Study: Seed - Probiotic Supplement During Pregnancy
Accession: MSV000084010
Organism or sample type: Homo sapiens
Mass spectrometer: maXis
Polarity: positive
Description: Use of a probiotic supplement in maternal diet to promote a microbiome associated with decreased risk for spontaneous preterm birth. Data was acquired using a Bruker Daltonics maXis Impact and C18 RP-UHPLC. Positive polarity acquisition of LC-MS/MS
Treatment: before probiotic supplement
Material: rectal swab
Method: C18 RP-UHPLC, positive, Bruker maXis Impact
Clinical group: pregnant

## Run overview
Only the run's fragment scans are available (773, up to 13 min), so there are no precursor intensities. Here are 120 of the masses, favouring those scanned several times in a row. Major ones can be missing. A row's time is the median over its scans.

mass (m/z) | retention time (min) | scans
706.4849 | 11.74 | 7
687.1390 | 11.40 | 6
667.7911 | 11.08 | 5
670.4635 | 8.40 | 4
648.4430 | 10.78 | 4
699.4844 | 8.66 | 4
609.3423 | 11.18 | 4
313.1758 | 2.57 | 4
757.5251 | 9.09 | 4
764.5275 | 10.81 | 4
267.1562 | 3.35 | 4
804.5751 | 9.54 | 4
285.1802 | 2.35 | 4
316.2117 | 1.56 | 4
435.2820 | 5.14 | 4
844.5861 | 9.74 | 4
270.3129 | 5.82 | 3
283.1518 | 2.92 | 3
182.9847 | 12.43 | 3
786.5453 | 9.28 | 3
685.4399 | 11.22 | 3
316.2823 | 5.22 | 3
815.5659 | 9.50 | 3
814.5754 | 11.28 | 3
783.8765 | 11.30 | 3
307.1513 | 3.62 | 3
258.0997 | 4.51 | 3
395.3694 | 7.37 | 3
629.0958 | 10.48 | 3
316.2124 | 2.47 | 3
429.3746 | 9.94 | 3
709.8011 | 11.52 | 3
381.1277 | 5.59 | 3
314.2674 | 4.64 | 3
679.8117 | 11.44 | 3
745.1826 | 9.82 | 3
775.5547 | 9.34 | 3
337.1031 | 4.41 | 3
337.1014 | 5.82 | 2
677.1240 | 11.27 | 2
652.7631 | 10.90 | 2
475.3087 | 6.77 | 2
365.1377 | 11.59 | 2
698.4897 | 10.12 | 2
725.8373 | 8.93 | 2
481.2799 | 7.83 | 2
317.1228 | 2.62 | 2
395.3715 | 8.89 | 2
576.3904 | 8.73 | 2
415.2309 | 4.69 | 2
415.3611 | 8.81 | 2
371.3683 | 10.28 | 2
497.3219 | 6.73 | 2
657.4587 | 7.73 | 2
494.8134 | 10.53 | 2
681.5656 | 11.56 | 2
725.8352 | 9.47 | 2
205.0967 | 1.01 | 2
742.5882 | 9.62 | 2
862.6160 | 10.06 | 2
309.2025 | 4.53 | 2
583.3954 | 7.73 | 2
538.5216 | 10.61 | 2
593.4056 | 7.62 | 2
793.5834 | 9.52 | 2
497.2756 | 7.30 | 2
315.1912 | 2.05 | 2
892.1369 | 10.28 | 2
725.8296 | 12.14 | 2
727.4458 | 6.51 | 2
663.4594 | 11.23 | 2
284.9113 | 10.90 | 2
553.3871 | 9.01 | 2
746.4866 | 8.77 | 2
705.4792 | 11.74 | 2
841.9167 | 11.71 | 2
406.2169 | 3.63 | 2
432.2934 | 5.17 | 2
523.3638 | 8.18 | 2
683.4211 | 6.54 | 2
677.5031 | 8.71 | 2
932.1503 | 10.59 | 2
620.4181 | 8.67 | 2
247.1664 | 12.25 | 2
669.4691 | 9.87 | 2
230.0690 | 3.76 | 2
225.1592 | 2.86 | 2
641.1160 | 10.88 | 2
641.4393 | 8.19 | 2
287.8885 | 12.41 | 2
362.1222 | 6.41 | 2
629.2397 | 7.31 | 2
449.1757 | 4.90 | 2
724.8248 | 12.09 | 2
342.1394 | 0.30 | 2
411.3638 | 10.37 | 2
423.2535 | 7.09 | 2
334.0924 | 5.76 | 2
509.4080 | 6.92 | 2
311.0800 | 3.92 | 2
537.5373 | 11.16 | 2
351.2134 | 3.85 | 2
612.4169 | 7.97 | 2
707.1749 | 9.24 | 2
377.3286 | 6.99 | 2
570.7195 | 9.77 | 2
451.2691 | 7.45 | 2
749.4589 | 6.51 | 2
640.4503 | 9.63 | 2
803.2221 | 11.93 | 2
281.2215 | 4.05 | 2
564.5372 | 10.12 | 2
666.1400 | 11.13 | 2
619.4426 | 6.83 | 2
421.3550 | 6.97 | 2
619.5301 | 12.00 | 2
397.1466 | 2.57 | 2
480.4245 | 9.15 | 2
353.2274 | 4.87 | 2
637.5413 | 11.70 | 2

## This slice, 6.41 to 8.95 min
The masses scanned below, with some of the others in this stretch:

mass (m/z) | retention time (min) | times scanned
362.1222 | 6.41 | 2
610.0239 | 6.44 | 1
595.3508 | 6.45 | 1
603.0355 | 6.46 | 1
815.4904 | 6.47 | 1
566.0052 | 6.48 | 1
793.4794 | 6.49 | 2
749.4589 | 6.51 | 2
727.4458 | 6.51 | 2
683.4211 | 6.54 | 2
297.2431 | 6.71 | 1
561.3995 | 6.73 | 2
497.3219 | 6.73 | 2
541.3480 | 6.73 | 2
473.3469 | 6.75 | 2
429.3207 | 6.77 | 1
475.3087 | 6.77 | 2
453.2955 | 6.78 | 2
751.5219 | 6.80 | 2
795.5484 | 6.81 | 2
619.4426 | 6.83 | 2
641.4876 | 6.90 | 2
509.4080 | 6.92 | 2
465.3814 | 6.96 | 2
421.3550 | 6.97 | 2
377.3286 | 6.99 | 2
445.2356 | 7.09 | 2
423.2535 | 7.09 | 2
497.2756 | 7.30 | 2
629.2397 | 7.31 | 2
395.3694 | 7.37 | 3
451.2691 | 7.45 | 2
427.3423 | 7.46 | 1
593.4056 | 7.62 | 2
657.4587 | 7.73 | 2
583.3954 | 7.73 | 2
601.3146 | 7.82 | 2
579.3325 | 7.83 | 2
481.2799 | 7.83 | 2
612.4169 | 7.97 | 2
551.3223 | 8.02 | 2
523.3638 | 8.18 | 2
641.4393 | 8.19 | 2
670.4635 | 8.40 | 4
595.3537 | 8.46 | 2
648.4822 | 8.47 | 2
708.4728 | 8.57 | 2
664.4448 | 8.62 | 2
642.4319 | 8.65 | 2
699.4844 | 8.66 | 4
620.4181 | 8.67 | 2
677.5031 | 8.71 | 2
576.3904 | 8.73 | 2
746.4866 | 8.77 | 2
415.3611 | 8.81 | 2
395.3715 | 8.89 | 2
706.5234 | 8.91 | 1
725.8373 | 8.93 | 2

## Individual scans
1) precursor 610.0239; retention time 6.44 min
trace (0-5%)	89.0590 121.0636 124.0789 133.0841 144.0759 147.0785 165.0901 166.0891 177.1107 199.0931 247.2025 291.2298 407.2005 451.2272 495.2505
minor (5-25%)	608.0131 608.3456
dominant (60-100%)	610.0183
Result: Fragments with one fitting formula: 89.0590 C4H9O2+. Commonly read as 89.0590 (polyethylene glycol unit), though other structures fit.

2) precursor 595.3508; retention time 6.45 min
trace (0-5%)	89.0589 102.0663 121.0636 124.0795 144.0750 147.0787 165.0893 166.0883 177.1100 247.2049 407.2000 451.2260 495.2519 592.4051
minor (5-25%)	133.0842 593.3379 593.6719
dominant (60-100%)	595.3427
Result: Fragments with one fitting formula: 144.0750 C5H10N3O2+, 89.0589 C4H9O2+. Commonly read as 89.0589 (polyethylene glycol unit), though other structures fit.

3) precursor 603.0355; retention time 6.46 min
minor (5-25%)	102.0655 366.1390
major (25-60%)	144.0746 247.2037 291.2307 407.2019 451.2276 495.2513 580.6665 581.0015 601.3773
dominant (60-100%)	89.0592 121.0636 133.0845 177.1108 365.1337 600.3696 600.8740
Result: Fragments with one fitting formula: 89.0592 C4H9O2+. Commonly read as 89.0592 (polyethylene glycol unit), though other structures fit.

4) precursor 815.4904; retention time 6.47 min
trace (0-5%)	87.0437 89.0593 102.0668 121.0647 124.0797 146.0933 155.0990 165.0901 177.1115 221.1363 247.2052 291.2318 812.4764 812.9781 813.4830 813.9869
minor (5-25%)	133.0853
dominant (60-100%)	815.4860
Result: Fragments with one fitting formula: 89.0593 C4H9O2+, 87.0437 C4H7O2+. Commonly read as 89.0593 (polyethylene glycol unit), though other structures fit.

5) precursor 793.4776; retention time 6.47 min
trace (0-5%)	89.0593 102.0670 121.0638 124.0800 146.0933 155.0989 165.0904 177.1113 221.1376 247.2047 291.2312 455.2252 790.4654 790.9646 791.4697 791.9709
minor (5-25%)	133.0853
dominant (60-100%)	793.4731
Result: Fragments with one fitting formula: 89.0593 C4H9O2+. Commonly read as 89.0593 (polyethylene glycol unit), though other structures fit.

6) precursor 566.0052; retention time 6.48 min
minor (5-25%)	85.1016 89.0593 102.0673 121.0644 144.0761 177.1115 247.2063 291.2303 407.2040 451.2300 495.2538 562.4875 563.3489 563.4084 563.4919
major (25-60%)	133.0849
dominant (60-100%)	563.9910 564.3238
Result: Fragments with one fitting formula: 89.0593 C4H9O2+, 85.1016 C6H13+. Commonly read as 89.0593 (polyethylene glycol unit), though other structures fit.

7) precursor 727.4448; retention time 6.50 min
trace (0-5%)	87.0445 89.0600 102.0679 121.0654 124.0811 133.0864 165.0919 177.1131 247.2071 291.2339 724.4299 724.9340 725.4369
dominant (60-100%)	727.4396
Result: Fragments with one fitting formula: 89.0600 C4H9O2+, 87.0445 C4H7O2+. Commonly read as 89.0600 (polyethylene glycol unit), though other structures fit. Formula candidates: C35H67O15+, score 0.11.

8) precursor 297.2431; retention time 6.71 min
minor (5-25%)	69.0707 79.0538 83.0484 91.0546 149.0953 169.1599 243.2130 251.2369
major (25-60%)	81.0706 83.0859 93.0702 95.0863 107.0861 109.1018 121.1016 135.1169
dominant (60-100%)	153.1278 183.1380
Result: Composition C18H33O3+; not identified further. Confidence 1.00.
Peak formulas, by exact mass:
  m/z 69.0707 C5H9+
  m/z 79.0538 C6H7+
  m/z 81.0706 C6H9+
  m/z 83.0484 C5H7O+
  m/z 83.0859 C6H11+
  m/z 91.0546 C7H7+
  m/z 93.0702 C7H9+
  m/z 95.0863 C7H11+
  m/z 107.0861 C8H11+
  m/z 109.1018 C8H13+
  m/z 121.1016 C9H13+
  m/z 135.1169 C10H15+
  m/z 149.0953 C10H13O+
  m/z 153.1278 C10H17O+
  m/z 169.1599 C11H21O+
  m/z 183.1380 C11H19O2+
  m/z 243.2130 C18H27+
  m/z 251.2369 C17H31O+

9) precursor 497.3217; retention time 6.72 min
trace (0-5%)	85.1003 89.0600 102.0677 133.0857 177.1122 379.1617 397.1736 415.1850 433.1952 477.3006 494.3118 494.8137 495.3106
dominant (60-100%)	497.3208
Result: Fragments with one fitting formula: 89.0600 C4H9O2+, 85.1003 C6H13+. Commonly read as 89.0600 (polyethylene glycol unit), though other structures fit.

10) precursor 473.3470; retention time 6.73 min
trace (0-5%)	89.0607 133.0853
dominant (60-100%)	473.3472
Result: Likely formula C24H50O7 ([M+Na]+, ion C24H50NaO7+). Confidence 0.82. Class: Organooxygen compounds. This ion alone may not settle the call.

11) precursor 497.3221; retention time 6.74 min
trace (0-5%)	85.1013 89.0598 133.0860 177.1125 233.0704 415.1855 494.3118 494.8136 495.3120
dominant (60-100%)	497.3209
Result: Fragments with one fitting formula: 89.0598 C4H9O2+, 85.1013 C6H13+. Commonly read as 89.0598 (polyethylene glycol unit), though other structures fit.

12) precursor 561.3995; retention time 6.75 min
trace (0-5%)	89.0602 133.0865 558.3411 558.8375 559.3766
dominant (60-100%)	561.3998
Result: Best ion formula, uncertain: C28H58NaO9+.

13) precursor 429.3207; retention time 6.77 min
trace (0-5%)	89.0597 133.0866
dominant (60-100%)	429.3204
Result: Tentatively Laureth-5, CCCCCCCCCCCCOCCOCCOCCOCCOCCO or a related isomer (C22H46O6, [M+Na]+). This scan alone may not settle the call. Confidence 0.67.
Structure candidates for C22H46O6 [M+Na]+, most likely first:
  Laureth-5, CCCCCCCCCCCCOCCOCCOCCOCCOCCO 0.30
  CCCCCCCCOCCOCCOCCOCCOCCOCCCC 0.07
  something else 0.63

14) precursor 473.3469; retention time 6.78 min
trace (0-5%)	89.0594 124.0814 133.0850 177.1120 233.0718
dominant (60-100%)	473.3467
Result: Best ion formula, uncertain: C24H50NaO7+. This scan alone may not settle the call. Confidence 0.70.
Structure candidates for C24H50O7 [M+Na]+, most likely first:
  Hexaethylene glycol monododecyl ether, CCCCCCCCCCCCOCCOCCOCCOCCOCCOCCO 0.34
  something else 0.66

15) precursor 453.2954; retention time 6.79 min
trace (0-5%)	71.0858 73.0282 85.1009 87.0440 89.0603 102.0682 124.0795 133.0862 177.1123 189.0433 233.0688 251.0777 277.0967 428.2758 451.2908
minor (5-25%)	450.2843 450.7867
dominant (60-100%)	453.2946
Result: Fragments with one fitting formula: 89.0603 C4H9O2+, 87.0440 C4H7O2+, 85.1009 C6H13+, 73.0282 C3H5O2+, 71.0858 C5H11+. Commonly read as 89.0603 (polyethylene glycol unit), though other structures fit.

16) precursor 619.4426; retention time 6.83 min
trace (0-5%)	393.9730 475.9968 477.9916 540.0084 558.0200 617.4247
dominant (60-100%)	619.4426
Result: Best ion formula, uncertain: C31H64NaO10+. This ion alone may not settle the call.

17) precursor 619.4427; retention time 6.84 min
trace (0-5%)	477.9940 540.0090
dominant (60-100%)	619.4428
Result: Best ion formula, uncertain: C31H64NaO10+. This ion alone may not settle the call.

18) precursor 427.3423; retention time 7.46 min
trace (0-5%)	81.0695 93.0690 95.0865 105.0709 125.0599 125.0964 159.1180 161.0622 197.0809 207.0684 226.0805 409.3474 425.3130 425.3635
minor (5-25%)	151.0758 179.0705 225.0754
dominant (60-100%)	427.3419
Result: Fragments with one fitting formula: 95.0865 C7H11+.

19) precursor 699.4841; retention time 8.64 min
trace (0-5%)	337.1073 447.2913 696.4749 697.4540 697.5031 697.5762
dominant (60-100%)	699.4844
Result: Best ion formula, uncertain: C40H68NaO8+. This scan alone may not settle the call.

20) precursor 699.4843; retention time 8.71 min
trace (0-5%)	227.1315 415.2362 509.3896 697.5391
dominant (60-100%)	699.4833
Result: Best ion formula, uncertain: C40H68NaO8+. This scan alone may not settle the call.

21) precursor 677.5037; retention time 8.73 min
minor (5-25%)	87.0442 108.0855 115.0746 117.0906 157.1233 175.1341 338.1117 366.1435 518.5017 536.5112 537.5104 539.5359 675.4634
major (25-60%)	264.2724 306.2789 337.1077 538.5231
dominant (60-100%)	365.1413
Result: Best ion formula, uncertain: C40H69O8+. This ion alone may not settle the call.

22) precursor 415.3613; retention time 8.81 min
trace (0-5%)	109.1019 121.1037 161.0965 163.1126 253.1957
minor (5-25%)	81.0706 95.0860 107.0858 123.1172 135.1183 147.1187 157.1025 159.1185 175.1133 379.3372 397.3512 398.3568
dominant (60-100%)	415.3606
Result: Likely formula C28H46O2 ([M+H]+, ion C28H47O2+). This scan alone may not settle the call. Confidence 0.85.
Structure candidates for C28H46O2 [M+H]+, most likely first:
  CC(C)C(C)CCC(C)C1CCC2C3C(C=O)=C4CC(O)CCC4(C)C3CCC12C 0.11
  7-Ketocampesterol, CC(C)C(C)CCC(C)C1CCC2C3C(=O)C=C4CC(O)CCC4(C)C3CCC12C 0.06
  CC(CCCC(C)(C)C)C1CCC2C3C(=O)C=C4CC(O)CCC4(C)C3CCC12C 0.04
  CCC(CCCC1CCC2C3C(=O)C=C4CC(O)CCC4(C)C3CCC12C)C(C)C 0.04
  something else 0.75
Peak formulas, by exact mass:
  m/z 81.0706 C6H9+
  m/z 95.0860 C7H11+
  m/z 107.0858 C8H11+
  m/z 109.1019 C8H13+
  m/z 123.1172 C9H15+
  m/z 135.1183 C10H15+
  m/z 147.1187 C11H15+
  m/z 157.1025 C12H13+
  m/z 159.1185 C12H15+
  m/z 161.0965 C11H13O+
  m/z 163.1126 C11H15O+
  m/z 175.1133 C12H15O+
  m/z 379.3372 C28H43+
  m/z 415.3606 precursor

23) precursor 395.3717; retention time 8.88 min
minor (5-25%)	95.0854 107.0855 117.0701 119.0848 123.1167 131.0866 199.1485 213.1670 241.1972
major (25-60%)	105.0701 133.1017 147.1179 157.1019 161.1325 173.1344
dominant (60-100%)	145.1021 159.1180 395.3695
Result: Best ion formula, uncertain: C29H47+. Confidence 0.86. Class: Steroids and steroid derivatives. This scan alone may not settle the call.
Structure candidates, most likely first:
  Ikshusterol, CCC(CCC(C)C1CCC2C3C(O)C=C4CC(O)CCC4(C)C3CCC12C)C(C)C as [M+H-2H2O]+ 0.15
  Stigmast-4-ene-3,6-diol, CCC(CCC(C)C1CCC2C3CC(O)C4=CC(O)CCC4(C)C3CCC12C)C(C)C as [M+H-2H2O]+ 0.04
  CCC(CCC(C)C1CCC2C3C=CC4=CC=CCC4(C)C3CCC12C)C(C)C as [M+H]+ 0.03
  something else 0.78
Peak formulas, by exact mass:
  m/z 95.0854 C7H11+
  m/z 105.0701 C8H9+
  m/z 107.0855 C8H11+
  m/z 117.0701 C9H9+
  m/z 119.0848 C9H11+
  m/z 123.1167 C9H15+
  m/z 131.0866 C10H11+
  m/z 133.1017 C10H13+
  m/z 145.1021 C11H13+
  m/z 147.1179 C11H15+
  m/z 157.1019 C12H13+
  m/z 159.1180 C12H15+
  m/z 161.1325 C12H17+
  m/z 173.1344 C13H17+
  m/z 199.1485 C15H19+
  m/z 241.1972 C18H25+
  m/z 395.3695 precursor

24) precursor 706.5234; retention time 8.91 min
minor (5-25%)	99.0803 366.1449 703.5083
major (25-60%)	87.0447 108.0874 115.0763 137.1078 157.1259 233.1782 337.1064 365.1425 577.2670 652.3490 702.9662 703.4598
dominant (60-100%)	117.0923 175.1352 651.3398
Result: Fragments with one fitting formula: 137.1078 C8H13N2+, 87.0447 C4H7O2+.

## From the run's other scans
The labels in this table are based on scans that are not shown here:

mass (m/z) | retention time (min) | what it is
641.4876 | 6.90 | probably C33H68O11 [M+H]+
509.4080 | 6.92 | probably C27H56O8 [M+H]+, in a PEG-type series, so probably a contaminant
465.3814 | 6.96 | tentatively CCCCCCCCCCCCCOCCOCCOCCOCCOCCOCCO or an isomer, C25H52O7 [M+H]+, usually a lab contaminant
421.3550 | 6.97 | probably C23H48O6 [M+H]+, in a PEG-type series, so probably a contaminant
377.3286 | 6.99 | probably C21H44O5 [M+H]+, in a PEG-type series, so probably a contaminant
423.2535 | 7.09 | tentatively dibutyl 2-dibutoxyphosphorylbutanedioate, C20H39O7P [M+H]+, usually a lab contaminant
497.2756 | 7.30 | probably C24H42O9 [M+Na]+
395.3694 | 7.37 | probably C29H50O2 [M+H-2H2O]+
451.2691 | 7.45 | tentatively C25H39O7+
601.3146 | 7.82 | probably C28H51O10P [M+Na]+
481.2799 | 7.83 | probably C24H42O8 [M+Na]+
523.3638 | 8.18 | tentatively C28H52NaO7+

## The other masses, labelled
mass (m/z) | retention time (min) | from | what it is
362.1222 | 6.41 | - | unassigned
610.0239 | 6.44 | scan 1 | unassigned
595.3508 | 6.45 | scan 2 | unassigned
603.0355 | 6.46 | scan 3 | unassigned
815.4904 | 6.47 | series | likely an ethoxylated polymer, one of a series 44.026 Da apart in neutral mass
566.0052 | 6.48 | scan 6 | unassigned
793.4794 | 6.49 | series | likely an ethoxylated polymer, one of a series 44.026 Da apart in neutral mass
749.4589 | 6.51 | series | likely an ethoxylated polymer, one of a series 44.026 Da apart in neutral mass
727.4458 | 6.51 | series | likely an ethoxylated polymer, one of a series 44.026 Da apart in neutral mass
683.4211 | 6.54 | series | likely an ethoxylated polymer, one of a series 44.026 Da apart in neutral mass
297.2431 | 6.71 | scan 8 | C18H33O3+
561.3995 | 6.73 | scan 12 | tentatively C28H58NaO9+
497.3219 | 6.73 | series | likely an ethoxylated polymer, one of a series 44.026 Da apart in neutral mass
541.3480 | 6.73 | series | likely an ethoxylated polymer, one of a series 44.026 Da apart in neutral mass
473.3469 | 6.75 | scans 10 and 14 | probably C24H50O7 [M+Na]+
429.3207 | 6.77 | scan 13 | tentatively Laureth-5 or an isomer, C22H46O6 [M+Na]+, usually a lab contaminant
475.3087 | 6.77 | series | likely an ethoxylated polymer, one of a series 44.026 Da apart in neutral mass
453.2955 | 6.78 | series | likely an ethoxylated polymer, one of a series 44.026 Da apart in neutral mass
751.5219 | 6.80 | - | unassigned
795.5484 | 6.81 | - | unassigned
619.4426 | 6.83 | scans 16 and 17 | tentatively C31H64NaO10+
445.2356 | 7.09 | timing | probably [M+Na]+ of the molecule that gives 423.2535 (tentatively dibutyl 2-dibutoxyphosphorylbutanedioate), usually a lab contaminant
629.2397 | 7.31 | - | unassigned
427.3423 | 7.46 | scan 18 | unassigned
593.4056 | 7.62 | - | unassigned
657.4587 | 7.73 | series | likely an ethoxylated polymer, one of a series 44.026 Da apart in neutral mass
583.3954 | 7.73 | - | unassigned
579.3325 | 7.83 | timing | probably [M+H]+ of the molecule that gives 601.3146 (C28H51O10P)
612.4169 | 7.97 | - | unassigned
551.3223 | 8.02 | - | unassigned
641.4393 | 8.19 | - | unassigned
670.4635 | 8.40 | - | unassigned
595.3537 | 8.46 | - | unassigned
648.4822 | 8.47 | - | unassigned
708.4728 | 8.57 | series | likely an ethoxylated polymer, one of a series 44.026 Da apart in neutral mass
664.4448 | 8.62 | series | likely an ethoxylated polymer, one of a series 44.026 Da apart in neutral mass
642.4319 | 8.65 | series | likely an ethoxylated polymer, one of a series 44.026 Da apart in neutral mass
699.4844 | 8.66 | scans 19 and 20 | tentatively C40H68NaO8+
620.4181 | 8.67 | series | likely an ethoxylated polymer, one of a series 44.026 Da apart in neutral mass
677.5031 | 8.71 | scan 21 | tentatively C40H69O8+
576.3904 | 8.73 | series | likely an ethoxylated polymer, one of a series 44.026 Da apart in neutral mass
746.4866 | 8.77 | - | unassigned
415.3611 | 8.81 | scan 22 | probably C28H46O2 [M+H]+
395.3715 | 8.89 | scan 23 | tentatively C29H47+
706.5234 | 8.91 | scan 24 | unassigned
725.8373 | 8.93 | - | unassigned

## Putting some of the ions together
- At 7.09 min, 2 masses probably come from one molecule, tentatively dibutyl 2-dibutoxyphosphorylbutanedioate (C20H39O7P), usually a lab contaminant: 423.2535 [M+H]+ and 445.2356 [M+Na]+.
- At 7.82 min, 2 masses probably come from one molecule, C28H51O10P: 601.3146 [M+Na]+ and 579.3325 [M+H]+.